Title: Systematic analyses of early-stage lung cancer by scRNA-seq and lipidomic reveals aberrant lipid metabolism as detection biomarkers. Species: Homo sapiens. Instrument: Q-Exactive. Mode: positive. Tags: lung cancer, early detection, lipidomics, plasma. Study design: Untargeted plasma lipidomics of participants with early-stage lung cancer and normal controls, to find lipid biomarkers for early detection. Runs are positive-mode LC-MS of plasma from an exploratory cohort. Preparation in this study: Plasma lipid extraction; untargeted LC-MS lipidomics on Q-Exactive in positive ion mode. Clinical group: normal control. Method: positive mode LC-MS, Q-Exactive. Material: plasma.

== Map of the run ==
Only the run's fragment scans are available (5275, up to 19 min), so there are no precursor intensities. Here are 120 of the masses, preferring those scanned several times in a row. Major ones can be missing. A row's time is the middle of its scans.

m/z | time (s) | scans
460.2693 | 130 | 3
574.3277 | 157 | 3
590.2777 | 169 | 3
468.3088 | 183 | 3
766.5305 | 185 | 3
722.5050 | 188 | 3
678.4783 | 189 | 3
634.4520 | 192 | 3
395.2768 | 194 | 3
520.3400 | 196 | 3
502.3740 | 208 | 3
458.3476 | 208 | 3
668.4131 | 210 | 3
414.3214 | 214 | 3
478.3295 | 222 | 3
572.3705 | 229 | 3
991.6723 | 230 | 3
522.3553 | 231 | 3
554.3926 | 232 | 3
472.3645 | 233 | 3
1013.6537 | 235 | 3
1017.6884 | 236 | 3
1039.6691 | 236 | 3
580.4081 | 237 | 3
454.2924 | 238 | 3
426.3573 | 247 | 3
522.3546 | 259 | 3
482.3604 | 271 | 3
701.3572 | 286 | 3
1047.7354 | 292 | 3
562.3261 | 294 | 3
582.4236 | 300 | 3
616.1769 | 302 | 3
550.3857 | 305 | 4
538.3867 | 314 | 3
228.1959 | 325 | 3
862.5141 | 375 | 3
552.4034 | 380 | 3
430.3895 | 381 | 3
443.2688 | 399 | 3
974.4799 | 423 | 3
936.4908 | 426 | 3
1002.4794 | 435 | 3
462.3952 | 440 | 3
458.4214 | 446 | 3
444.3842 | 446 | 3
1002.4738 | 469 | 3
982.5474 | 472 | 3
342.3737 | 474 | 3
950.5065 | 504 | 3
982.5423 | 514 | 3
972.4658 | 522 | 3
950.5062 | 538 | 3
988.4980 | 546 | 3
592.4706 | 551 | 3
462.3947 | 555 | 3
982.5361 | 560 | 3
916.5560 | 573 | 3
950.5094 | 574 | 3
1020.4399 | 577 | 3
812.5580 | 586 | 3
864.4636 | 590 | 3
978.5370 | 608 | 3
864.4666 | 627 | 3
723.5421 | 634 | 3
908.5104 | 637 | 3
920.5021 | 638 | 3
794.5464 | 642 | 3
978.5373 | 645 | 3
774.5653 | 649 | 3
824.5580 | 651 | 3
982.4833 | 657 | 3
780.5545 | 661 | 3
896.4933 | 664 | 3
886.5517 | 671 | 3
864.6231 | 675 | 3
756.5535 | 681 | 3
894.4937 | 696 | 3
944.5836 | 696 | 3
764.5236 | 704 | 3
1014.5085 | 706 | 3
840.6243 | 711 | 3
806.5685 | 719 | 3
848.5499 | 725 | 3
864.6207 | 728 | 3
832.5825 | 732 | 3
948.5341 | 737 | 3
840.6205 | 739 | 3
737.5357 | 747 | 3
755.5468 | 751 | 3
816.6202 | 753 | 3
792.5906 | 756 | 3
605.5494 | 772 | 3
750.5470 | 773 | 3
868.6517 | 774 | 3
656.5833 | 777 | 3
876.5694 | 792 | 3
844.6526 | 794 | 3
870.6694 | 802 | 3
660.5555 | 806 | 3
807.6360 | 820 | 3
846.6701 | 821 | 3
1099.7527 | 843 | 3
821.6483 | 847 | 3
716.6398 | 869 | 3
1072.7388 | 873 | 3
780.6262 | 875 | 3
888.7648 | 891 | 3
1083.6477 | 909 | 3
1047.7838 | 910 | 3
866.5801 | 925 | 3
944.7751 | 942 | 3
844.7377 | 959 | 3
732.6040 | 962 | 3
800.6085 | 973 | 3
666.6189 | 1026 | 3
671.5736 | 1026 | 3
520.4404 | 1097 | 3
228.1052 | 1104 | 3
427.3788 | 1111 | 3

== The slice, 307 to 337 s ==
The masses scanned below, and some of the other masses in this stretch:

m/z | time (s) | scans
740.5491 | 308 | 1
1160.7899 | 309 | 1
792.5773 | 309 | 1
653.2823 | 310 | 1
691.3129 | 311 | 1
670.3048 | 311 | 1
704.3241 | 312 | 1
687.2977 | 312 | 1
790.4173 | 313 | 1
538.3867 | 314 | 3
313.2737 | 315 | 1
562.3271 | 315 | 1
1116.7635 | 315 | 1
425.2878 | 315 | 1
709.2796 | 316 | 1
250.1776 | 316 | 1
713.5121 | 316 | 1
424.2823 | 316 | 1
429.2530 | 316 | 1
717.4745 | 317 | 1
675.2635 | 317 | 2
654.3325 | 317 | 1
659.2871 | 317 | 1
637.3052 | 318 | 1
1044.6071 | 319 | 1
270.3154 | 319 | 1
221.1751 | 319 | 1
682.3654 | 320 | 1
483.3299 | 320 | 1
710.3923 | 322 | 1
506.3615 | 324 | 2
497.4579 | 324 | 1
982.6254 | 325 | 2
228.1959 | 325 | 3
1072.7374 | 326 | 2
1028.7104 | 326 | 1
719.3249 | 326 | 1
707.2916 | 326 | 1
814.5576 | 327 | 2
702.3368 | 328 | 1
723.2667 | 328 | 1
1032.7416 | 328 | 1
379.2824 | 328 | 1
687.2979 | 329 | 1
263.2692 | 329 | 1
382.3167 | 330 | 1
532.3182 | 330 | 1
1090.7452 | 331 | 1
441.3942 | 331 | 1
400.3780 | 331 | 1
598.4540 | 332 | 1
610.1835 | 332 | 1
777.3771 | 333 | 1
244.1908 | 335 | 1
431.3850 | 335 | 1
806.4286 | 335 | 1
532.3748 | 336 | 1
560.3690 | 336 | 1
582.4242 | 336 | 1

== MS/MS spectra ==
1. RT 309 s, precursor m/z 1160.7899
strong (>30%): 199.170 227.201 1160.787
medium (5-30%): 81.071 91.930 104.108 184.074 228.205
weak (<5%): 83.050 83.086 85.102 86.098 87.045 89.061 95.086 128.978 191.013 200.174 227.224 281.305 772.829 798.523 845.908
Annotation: Fragments with one fitting formula: 104.108 C5H14NO+, 81.071 C6H9+.

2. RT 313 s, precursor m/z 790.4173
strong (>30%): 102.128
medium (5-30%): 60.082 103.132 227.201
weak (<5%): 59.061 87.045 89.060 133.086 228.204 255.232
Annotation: Fragments with one fitting formula: 102.128 C6H16N+, 60.082 C3H10N+.

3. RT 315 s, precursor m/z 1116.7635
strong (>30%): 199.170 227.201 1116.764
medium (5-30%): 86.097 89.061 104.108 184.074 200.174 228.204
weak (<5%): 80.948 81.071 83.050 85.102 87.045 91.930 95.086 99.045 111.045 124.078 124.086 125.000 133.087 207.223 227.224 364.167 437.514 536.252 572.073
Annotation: Fragments with one fitting formula: 104.108 C5H14NO+, 89.061 C4H9O2+, 86.097 C5H12N+.

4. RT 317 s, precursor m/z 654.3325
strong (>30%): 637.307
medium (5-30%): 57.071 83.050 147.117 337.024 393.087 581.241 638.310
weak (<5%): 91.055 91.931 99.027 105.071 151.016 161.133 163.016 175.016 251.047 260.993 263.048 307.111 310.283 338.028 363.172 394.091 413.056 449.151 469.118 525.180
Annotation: [M+NH4]+ of C33H50O8P2; best candidate, uncertain: CC(C)(C)c1ccc(OP2(=O)OCC3(CO2)COP(=O)(Oc2ccc(C(C)(C)C)cc2C(C)(C)C)OC3)c(C(C)(C)C)c1. Estimated probability 0.63.
Candidates for C33H50O8P2 [M+NH4]+, with the chance of each: CC(C)(C)c1ccc(OP2(=O)OCC3(CO2)COP(=O)(Oc2ccc(C(C)(C)C)cc2C(C)(C)C)OC3)c(C(C)(C)C)c1, p=0.63; other, p=0.37
Assigned peaks: m/z 57.071 C4H9+; m/z 83.050 C5H7O+; m/z 147.117 C11H15+; m/z 260.993 C5H11O8P2+; m/z 393.087 C15H23O8P2+; m/z 525.180 C25H35O8P2+ (C8H19N lost); m/z 637.307 C33H51O8P2+ (NH3 lost)

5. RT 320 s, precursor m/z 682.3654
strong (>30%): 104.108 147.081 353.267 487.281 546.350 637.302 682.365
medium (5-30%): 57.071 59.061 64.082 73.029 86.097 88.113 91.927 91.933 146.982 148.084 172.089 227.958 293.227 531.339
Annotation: Fragments with one fitting formula: 104.108 C5H14NO+, 88.113 C5H14N+, 86.097 C5H12N+, 73.029 C3H5O2+, 59.061 C2H7N2+, 57.071 C4H9+. Possible markers: 104.108 (choline).

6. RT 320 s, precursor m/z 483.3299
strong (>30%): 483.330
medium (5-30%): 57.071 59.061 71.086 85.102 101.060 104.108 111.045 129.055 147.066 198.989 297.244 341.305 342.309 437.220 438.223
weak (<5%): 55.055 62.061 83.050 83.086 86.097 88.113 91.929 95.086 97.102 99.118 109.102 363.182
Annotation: Fragments with one fitting formula: 109.102 C8H13+, 104.108 C5H14NO+, 99.118 C7H15+, 97.102 C7H13+, 95.086 C7H11+, 88.113 C5H14N+, 86.097 C5H12N+, 85.102 C6H13+, 83.086 C6H11+, 71.086 C5H11+, 62.061 C2H8NO+, 59.061 C2H7N2+, 57.071 C4H9+, 55.055 C4H7+. Possible markers: 104.108 (choline).

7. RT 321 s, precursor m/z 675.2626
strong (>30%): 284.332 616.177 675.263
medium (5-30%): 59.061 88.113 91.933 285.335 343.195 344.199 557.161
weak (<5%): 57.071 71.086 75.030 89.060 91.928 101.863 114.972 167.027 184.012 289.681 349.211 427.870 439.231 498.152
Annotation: Elutes with scan 4, and together they fit one molecule, C33H50O8P2, as [M+NH4]+ there and [M+K]+ here. That would make the ion C33H50KO8P2+.

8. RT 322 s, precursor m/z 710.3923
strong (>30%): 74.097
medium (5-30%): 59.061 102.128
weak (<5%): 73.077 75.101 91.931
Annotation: Fragments with one fitting formula: 102.128 C6H16N+, 74.097 C4H12N+, 59.061 C2H7N2+.

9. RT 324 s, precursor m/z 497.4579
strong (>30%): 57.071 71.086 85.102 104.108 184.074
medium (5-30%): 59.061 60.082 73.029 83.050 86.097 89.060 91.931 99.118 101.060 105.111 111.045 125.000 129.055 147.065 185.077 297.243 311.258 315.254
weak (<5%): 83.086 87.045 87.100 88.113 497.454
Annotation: Fragments with one fitting formula: 104.108 C5H14NO+, 99.118 C7H15+, 89.060 C4H9O2+, 86.097 C5H12N+, 85.102 C6H13+, 73.029 C3H5O2+, 71.086 C5H11+, 60.082 C3H10N+, 59.061 C2H7N2+, 57.071 C4H9+. Possible markers: 104.108 (choline).

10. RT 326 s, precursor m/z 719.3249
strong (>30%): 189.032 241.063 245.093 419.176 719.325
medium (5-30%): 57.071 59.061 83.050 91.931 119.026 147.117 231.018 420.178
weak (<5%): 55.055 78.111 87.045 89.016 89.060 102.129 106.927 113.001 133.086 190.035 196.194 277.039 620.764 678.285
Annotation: Fragments with one fitting formula: 147.117 C11H15+, 59.061 C2H7N2+, 57.071 C4H9+.

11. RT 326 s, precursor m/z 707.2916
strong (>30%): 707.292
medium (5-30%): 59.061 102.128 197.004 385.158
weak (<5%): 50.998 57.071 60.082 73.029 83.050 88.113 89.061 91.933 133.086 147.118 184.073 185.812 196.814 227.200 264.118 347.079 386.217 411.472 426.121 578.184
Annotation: Fragments with one fitting formula: 147.118 C11H15+, 102.128 C6H16N+, 89.061 C4H9O2+, 73.029 C3H5O2+, 59.061 C2H7N2+, 57.071 C4H9+.

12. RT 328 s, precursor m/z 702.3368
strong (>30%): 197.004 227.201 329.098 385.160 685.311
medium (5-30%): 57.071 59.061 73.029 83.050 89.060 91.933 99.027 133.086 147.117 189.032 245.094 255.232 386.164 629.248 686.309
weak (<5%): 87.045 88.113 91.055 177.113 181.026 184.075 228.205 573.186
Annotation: Neutral losses: NH3 to 685.311. Fragments with one fitting formula: 147.117 C11H15+, 89.060 C4H9O2+, 73.029 C3H5O2+, 59.061 C2H7N2+, 57.071 C4H9+. Possible markers: 89.060 (polyethylene glycol unit).

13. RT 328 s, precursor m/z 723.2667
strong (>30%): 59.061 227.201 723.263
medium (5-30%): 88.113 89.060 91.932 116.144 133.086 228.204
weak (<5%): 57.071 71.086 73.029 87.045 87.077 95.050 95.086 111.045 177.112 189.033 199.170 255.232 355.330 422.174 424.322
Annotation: Fragments with one fitting formula: 116.144 C7H18N+, 89.060 C4H9O2+, 88.113 C5H14N+, 59.061 C2H7N2+. Possible markers: 89.060 (polyethylene glycol unit).

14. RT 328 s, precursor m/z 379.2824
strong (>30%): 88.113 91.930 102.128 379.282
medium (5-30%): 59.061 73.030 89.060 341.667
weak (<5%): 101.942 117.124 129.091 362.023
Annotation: Fragments with one fitting formula: 102.128 C6H16N+, 89.060 C4H9O2+, 88.113 C5H14N+, 73.030 C3H5O2+, 59.061 C2H7N2+. Possible markers: 89.060 (polyethylene glycol unit).

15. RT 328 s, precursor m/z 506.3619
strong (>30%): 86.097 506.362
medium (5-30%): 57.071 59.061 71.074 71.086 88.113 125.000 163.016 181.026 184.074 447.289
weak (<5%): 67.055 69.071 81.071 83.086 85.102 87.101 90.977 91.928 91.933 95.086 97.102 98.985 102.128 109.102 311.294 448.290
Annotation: Best ion formula, uncertain: C26H53NO6P+. Estimated probability 0.81. Class: Glycerophospholipids. This scan alone may not settle the call.
Assigned peaks: m/z 57.071 C4H9+; m/z 71.086 C5H11+; m/z 85.102 C6H13+; m/z 86.097 C5H12N+; m/z 88.113 C5H14N+; m/z 95.086 C7H11+; m/z 102.128 C6H16N+; m/z 125.000 C2H6O4P+; m/z 163.016 C5H8O4P+; m/z 181.026 C5H10O5P+; m/z 184.074 C5H15NO4P+; m/z 447.289 C23H44O6P+ (C3H9N lost); m/z 506.362 C26H53NO6P+ precursor

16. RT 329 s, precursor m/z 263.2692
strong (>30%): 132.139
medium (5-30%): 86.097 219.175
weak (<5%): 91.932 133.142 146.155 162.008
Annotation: Best ion formula, uncertain: C14H35N2O2+. Estimated probability 0.78.
Assigned peaks: m/z 86.097 C5H12N+; m/z 132.139 C7H18NO+ (C7H17NO lost)

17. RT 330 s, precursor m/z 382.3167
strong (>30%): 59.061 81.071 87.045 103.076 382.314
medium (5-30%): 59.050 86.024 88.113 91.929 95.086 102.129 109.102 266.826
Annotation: Formula candidates: C20H40N5O2+, score 0.26. Fragments with one fitting formula: 109.102 C8H13+, 102.129 C6H16N+, 95.086 C7H11+, 88.113 C5H14N+, 87.045 C4H7O2+, 86.024 C3H4NO2+, 81.071 C6H9+, 59.061 C2H7N2+, 59.050 C3H7O+.

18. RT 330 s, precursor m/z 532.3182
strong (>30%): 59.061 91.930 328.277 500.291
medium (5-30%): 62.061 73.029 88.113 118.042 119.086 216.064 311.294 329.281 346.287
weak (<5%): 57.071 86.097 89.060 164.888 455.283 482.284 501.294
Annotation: Fragments with one fitting formula: 119.086 C9H11+, 88.113 C5H14N+, 73.029 C3H5O2+, 62.061 C2H8NO+, 59.061 C2H7N2+.

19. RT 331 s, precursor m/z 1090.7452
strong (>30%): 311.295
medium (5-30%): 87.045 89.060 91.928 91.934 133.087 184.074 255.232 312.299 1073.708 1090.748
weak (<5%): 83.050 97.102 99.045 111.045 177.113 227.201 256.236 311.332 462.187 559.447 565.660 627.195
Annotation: Fragments with one fitting formula: 89.060 C4H9O2+, 87.045 C4H7O2+. Possible markers: 89.060 (polyethylene glycol unit).

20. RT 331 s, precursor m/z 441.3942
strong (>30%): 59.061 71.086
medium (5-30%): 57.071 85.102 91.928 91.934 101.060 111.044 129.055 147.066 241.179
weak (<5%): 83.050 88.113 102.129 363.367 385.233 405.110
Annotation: C27H53O4+; most likely C27H52O4 as [M+H]+. No structure assigned. Estimated probability 0.90. Class: Fatty Acyls.
Candidates for C27H52O4 [M+H]+, with the chance of each: CCCCCCCCCCCCCOC(=O)CCCCC(=O)OCCCCCCCC (in silico), p=0.14; other, p=0.86
Assigned peaks: m/z 57.071 C4H9+; m/z 71.086 C5H11+; m/z 85.102 C6H13+; m/z 101.060 C5H9O2+; m/z 111.044 C6H7O2+; m/z 129.055 C6H9O3+; m/z 147.066 C6H11O4+; m/z 241.179 C14H25O3+

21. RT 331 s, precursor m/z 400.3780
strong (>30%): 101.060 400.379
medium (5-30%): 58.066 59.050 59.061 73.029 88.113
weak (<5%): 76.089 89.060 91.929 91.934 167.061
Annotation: Best ion formula, uncertain: C24H50NO3+. Estimated probability 0.50.
Assigned peaks: m/z 58.066 C3H8N+; m/z 59.050 C3H7O+; m/z 73.029 C3H5O2+; m/z 88.113 C5H14N+; m/z 101.060 C5H9O2+; m/z 400.379 C24H50NO3+ precursor

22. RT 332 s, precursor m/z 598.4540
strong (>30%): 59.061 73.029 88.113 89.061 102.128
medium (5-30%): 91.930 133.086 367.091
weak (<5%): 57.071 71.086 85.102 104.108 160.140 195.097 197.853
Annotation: Fragments with one fitting formula: 102.128 C6H16N+, 89.061 C4H9O2+, 88.113 C5H14N+, 73.029 C3H5O2+, 59.061 C2H7N2+. Possible markers: 89.061 (polyethylene glycol unit).

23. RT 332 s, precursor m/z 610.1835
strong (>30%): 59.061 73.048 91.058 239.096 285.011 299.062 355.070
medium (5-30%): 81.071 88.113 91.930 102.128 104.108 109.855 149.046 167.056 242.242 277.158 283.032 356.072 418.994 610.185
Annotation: Reads as siloxane background ion. This scan alone may not settle the call. Estimated probability 0.93.

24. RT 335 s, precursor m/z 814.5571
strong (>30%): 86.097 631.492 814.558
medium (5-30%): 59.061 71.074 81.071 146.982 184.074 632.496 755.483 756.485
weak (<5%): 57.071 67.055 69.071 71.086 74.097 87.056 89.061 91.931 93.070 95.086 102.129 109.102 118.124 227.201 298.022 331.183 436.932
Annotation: Likely the lipid PC 34:1;O2 (C42H82NO10P, [M+Na]+). Estimated probability 0.79.
Assigned peaks: m/z 81.071 C6H9+; m/z 86.097 C5H12N+; m/z 146.982 C2H5NaO4P+; m/z 227.201 C14H27O2+; m/z 755.483 C39H73NaO10P+ (C3H9N lost); m/z 814.558 C42H82NNaO10P+ precursor

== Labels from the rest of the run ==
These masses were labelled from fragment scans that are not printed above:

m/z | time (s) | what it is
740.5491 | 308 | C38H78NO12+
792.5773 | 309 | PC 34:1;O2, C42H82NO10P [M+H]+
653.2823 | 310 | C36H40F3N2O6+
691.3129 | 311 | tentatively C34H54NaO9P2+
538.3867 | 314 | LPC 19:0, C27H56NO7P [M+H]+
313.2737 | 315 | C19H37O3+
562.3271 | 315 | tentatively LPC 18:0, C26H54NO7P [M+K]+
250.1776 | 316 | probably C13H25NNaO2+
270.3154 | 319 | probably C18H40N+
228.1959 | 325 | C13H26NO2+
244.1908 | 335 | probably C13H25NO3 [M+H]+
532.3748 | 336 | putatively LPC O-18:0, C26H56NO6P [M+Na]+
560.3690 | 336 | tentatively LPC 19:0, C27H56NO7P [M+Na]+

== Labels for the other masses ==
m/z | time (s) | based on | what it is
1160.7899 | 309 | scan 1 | unlabelled
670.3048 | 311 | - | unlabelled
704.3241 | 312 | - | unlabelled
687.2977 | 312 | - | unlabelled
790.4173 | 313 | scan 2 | unlabelled
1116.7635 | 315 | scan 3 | unlabelled
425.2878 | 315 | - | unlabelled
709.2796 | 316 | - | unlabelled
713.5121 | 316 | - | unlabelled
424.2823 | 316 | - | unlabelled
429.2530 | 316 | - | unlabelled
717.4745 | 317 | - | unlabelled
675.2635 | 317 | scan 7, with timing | probably [M+K]+ of the molecule that gives 654.3325 (C33H50O8P2), usually a lab contaminant
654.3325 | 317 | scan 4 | tentatively CC(C)(C)c1ccc(OP2(=O)OCC3(CO2)COP(=O)(Oc2ccc(C(C)(C)C)cc2C(C)(C)C)OC3)c(C(C)(C)C)c1, C33H50O8P2 [M+NH4]+, usually a lab contaminant
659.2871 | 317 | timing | probably [M+Na]+ of the molecule that gives 654.3325 (C33H50O8P2), usually a lab contaminant
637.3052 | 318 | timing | probably [M+H]+ of the molecule that gives 654.3325 (C33H50O8P2), usually a lab contaminant
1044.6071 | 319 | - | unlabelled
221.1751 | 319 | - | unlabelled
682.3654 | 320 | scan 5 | unlabelled
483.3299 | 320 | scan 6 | unlabelled
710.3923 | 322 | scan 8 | unlabelled
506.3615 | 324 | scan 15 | tentatively C26H53NO6P+
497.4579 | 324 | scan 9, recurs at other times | unlabelled (perhaps background, or a peak's tail)
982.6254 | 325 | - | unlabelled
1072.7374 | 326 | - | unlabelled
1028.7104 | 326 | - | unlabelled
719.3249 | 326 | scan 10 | unlabelled
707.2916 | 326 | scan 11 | unlabelled
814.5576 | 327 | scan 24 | likely PC 34:1;O2, C42H82NO10P [M+Na]+
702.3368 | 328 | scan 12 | unlabelled
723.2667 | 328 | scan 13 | unlabelled
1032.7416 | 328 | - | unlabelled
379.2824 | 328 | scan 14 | unlabelled
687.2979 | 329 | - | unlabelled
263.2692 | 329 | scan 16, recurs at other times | tentatively C14H35N2O2+ (perhaps background, or a peak's tail)
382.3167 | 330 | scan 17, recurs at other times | unlabelled (perhaps background, or a peak's tail)
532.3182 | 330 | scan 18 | unlabelled
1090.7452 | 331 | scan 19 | unlabelled
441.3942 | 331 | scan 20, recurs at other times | probably C27H52O4 [M+H]+ (perhaps background, or a peak's tail)
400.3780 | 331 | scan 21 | tentatively C24H50NO3+
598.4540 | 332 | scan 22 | unlabelled
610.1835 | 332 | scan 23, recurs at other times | probably a siloxane background ion (perhaps background, or a peak's tail)
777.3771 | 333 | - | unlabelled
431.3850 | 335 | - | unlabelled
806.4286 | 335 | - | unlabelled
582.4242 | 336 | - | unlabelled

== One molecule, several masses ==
- At 317 s, 4 masses probably come from one molecule, tentatively CC(C)(C)c1ccc(OP2(=O)OCC3(CO2)COP(=O)(Oc2ccc(C(C)(C)C)cc2C(C)(C)C)OC3)c(C(C)(C)C)c1 (C33H50O8P2), usually a lab contaminant: 654.3325 [M+NH4]+, 637.3052 [M+H]+, 659.2871 [M+Na]+ and 675.2635 [M+K]+.